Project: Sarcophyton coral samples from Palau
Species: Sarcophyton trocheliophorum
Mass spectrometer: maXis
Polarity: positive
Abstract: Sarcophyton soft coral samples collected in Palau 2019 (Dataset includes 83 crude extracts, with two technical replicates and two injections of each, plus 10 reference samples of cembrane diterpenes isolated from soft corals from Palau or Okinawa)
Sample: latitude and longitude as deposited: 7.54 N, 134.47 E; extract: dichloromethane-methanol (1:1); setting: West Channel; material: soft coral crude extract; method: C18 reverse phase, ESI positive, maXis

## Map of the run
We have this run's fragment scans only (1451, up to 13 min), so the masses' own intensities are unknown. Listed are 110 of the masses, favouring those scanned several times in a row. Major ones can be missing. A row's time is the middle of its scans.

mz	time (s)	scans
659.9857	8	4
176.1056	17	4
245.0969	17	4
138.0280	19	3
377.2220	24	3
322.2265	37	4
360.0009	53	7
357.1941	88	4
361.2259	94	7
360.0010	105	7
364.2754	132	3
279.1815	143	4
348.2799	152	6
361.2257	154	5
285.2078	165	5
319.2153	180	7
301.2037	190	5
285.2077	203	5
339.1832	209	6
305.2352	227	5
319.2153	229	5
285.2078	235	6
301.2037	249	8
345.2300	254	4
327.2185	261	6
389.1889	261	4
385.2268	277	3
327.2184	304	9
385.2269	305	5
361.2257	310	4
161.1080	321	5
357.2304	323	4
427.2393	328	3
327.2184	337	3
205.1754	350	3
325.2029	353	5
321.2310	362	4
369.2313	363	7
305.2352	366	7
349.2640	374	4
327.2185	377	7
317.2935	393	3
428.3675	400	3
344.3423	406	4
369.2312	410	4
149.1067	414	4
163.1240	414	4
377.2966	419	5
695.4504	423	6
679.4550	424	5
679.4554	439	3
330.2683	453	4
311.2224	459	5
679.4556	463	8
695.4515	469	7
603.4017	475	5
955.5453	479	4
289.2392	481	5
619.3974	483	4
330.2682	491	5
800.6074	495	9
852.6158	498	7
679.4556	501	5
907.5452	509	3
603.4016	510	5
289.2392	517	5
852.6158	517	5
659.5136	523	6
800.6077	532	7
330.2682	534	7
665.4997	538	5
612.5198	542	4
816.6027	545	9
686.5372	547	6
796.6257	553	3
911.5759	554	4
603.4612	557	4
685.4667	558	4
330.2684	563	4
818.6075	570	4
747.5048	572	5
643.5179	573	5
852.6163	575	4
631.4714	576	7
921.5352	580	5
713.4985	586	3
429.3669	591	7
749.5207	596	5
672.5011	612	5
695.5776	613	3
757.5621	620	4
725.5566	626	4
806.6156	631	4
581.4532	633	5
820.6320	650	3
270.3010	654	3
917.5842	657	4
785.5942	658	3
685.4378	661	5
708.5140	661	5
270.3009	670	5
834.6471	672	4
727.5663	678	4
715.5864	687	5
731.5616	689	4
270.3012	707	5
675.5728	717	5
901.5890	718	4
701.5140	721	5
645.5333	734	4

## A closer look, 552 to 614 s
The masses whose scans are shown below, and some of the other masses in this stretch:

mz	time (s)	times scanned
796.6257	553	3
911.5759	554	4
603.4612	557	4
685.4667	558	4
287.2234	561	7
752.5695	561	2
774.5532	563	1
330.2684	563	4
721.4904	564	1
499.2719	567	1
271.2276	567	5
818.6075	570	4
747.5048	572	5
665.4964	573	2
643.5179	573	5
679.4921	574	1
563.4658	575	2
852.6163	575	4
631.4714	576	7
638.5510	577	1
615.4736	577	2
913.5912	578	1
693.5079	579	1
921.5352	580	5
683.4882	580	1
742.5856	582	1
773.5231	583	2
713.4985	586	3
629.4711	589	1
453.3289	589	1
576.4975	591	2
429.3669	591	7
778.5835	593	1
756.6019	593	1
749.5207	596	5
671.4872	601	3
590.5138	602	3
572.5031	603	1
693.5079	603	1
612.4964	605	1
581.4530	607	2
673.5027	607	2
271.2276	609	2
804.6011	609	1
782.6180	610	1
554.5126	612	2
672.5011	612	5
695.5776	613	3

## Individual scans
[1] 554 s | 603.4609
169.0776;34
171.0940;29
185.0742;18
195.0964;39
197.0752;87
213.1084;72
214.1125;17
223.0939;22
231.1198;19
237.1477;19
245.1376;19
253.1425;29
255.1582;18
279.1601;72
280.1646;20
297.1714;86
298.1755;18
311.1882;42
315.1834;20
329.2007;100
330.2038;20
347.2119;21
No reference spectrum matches. No formula scored well.

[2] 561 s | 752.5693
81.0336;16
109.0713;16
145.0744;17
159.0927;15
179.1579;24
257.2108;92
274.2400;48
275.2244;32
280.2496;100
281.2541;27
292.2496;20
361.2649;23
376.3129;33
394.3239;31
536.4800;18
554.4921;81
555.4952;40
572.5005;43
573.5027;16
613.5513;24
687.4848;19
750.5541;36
Ion formula probably C43H78NO9+. This ion alone may not settle the call.

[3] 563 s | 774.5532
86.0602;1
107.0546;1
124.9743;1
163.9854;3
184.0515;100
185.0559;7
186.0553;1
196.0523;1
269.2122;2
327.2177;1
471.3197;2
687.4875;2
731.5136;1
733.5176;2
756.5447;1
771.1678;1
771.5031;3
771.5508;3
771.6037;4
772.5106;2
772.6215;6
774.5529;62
Probably HexCer 37:4;O3, C43H77NO9, as [M+Na]+. A better scan would help confirm this.
Fragment ions: 774.5529: precursor | 184.0515: C12H8O2+•

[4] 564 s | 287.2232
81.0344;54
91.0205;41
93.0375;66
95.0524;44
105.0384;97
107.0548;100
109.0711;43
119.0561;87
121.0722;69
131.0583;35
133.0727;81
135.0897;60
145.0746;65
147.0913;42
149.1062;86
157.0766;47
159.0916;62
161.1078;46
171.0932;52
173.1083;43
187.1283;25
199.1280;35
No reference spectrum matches. No formula scored well.

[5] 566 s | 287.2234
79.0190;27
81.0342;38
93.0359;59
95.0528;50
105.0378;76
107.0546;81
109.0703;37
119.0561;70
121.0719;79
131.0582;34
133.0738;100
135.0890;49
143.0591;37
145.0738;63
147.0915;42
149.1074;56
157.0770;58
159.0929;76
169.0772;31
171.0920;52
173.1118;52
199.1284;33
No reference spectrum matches. No formula scored well. Small ions: 171.0920 C11H11N2+, 149.1074 C9H13N2+.

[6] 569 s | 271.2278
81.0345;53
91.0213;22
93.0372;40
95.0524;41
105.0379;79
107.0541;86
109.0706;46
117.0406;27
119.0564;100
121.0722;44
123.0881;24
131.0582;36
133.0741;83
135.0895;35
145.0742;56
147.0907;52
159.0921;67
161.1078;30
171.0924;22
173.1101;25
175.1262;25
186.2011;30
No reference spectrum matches. No formula scored well.

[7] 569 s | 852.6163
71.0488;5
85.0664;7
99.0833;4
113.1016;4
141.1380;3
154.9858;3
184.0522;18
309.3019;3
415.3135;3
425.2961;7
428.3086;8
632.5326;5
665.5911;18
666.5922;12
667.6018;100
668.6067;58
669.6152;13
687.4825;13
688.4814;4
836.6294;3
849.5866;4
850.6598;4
Ion formula probably C48H87NO9P+.
Fragment ions: 667.6018: C45H79O3+ (loss of C3H8NO6P) | 666.5922: C45H78O3+• | 71.0488: C4H7O+

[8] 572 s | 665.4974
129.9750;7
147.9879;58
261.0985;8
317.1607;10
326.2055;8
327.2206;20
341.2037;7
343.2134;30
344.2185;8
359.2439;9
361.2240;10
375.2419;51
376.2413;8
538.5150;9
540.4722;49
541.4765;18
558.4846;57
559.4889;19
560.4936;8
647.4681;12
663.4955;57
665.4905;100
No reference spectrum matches. No formula scored well.

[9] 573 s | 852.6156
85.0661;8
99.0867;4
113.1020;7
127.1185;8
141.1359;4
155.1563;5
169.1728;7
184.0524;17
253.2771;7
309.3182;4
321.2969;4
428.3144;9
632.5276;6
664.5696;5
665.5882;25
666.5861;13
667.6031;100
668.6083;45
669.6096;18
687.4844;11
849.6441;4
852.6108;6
Ion formula probably C48H87NO9P+.
Fragment ions: 852.6108: precursor | 667.6031: C45H79O3+ (loss of C3H8NO6P) | 665.5882: C45H77O3+ (loss of C3H10NO6P)

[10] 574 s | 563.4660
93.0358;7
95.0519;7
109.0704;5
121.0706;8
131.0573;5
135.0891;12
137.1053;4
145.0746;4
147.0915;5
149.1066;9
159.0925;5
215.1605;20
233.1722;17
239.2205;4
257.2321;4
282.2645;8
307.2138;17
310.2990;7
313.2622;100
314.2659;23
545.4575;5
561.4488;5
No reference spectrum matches. Tentative formulas, best first: C30H63N2O7+ 0.23.

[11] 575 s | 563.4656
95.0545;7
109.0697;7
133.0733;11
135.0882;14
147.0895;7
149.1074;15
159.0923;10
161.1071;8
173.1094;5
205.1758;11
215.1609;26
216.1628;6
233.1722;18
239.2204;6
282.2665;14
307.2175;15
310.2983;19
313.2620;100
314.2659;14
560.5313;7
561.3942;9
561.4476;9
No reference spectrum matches. No formula scored well. Small ions: 149.1074 C9H13N2+.

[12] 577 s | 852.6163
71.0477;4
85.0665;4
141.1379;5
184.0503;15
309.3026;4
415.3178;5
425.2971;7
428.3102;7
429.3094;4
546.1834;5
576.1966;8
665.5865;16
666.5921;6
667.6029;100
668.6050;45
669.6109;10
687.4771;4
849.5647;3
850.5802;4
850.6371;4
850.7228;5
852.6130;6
Ion formula probably C48H87NO9P+.
Fragment ions: 852.6130: precursor | 667.6029: C45H79O3+ (loss of C3H8NO6P)

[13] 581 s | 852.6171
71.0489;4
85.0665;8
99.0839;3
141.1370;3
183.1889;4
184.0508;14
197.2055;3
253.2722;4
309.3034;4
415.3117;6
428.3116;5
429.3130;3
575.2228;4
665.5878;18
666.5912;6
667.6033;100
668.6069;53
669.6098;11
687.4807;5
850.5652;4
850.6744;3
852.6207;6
Ion formula probably C48H87NO9P+.
Fragment ions: 852.6207: precursor | 667.6033: C45H79O3+ (loss of C3H8NO6P) | 665.5878: C45H77O3+ (loss of C3H10NO6P) | 71.0489: C4H7O+

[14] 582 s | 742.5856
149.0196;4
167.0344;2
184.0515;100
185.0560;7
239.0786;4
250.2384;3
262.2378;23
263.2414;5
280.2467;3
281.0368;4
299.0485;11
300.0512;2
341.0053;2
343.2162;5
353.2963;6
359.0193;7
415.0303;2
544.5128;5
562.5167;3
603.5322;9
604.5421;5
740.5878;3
Probably HexCer 36:2;O3, C42H79NO9, as [M+H]+. A better scan would help confirm this.
Fragment ions: 262.2378: C14H32NO3+ | 184.0515: C12H8O2+•

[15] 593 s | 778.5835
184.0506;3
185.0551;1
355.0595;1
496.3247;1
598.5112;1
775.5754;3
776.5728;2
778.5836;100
Ion formula probably C43H81NNaO9+. This ion alone may not settle the call.

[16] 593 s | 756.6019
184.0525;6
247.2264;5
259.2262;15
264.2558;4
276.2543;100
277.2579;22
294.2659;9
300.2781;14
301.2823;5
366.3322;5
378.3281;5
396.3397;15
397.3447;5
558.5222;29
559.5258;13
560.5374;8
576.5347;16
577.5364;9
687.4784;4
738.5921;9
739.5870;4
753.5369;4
Ion formula probably C43H82NO9+. A better scan would help confirm this.
Fragment ions: 577.5364: C41H69O+ | 576.5347: C37H70NO3+ (loss of C6H12O6) | 396.3397: C28H44O+• | 276.2543: C15H34NO3+ | 259.2262: C15H31O3+ | 247.2264: C14H31O3+

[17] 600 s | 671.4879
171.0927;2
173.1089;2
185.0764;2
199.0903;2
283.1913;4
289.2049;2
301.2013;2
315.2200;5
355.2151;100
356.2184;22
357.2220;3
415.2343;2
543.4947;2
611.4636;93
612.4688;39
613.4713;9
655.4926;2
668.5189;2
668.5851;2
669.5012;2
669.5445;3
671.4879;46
Ion formula probably C39H68NaO7+.

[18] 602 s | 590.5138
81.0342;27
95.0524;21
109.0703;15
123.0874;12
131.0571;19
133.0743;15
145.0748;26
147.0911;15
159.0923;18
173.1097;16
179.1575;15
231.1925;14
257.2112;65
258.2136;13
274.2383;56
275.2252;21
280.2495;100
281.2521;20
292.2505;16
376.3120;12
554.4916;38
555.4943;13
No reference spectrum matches. No formula scored well. Neutral losses: 2 H2O to 554.4916.

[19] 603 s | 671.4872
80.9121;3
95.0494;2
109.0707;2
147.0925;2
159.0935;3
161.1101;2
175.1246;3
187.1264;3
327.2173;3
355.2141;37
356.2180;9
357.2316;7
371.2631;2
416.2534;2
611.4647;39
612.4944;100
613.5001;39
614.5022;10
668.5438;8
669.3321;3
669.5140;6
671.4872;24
Ion formula C39H68NaO7+; adduct and structure open.

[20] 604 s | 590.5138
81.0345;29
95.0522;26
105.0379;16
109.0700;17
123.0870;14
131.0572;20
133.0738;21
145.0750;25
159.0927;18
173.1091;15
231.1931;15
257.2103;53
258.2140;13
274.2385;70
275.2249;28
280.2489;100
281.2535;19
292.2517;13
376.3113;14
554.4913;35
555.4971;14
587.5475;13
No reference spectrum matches. No formula scored well. Neutral losses: 2 H2O to 554.4913.

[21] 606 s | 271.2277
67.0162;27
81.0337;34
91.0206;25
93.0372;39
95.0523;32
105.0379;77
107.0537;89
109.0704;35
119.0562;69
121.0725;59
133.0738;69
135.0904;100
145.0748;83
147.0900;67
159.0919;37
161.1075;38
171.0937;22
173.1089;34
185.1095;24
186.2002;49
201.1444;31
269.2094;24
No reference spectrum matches. No formula scored well.

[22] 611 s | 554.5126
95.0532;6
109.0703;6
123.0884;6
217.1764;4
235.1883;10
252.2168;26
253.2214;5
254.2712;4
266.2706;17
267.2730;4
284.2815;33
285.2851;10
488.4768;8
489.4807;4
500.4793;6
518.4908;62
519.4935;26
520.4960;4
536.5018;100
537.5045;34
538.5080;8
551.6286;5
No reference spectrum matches. No formula scored well. Neutral losses: H2O to 536.5018, 2 H2O to 518.4908.

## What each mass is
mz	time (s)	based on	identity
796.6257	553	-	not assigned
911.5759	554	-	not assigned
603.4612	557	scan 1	not assigned
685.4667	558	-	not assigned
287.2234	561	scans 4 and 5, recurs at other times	not assigned (perhaps background, or a peak's tail)
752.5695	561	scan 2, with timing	probably [M+H]+ of the molecule that gives 774.5532 (likely HexCer 37:4;O3)
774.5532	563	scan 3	likely HexCer 37:4;O3, C43H77NO9 [M+Na]+
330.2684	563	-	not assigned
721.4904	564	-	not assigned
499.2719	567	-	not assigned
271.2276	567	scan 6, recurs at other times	not assigned (perhaps background, or a peak's tail)
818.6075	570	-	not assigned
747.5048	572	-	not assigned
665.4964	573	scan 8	not assigned
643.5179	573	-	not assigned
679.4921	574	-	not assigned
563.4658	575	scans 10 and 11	not assigned
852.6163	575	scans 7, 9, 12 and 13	tentatively C48H87NO9P+
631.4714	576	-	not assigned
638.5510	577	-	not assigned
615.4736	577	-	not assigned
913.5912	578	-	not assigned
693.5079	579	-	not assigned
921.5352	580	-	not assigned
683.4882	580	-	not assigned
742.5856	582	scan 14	likely HexCer 36:2;O3, C42H79NO9 [M+H]+
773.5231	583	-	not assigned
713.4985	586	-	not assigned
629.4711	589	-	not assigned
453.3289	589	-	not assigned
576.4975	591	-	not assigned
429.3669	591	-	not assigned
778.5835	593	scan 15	tentatively C43H81NNaO9+
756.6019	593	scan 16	tentatively C43H82NO9+
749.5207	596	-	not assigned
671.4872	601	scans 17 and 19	tentatively C39H68NaO7+
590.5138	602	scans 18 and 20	not assigned
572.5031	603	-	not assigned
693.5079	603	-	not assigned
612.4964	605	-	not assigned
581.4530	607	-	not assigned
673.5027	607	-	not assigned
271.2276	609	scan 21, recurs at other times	not assigned (perhaps background, or a peak's tail)
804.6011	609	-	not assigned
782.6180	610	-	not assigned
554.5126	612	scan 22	not assigned
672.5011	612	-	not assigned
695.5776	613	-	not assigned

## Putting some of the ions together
- At 563 s, 2 masses probably come from one molecule, likely HexCer 37:4;O3 (C43H77NO9): 774.5532 [M+Na]+ and 752.5695 [M+H]+.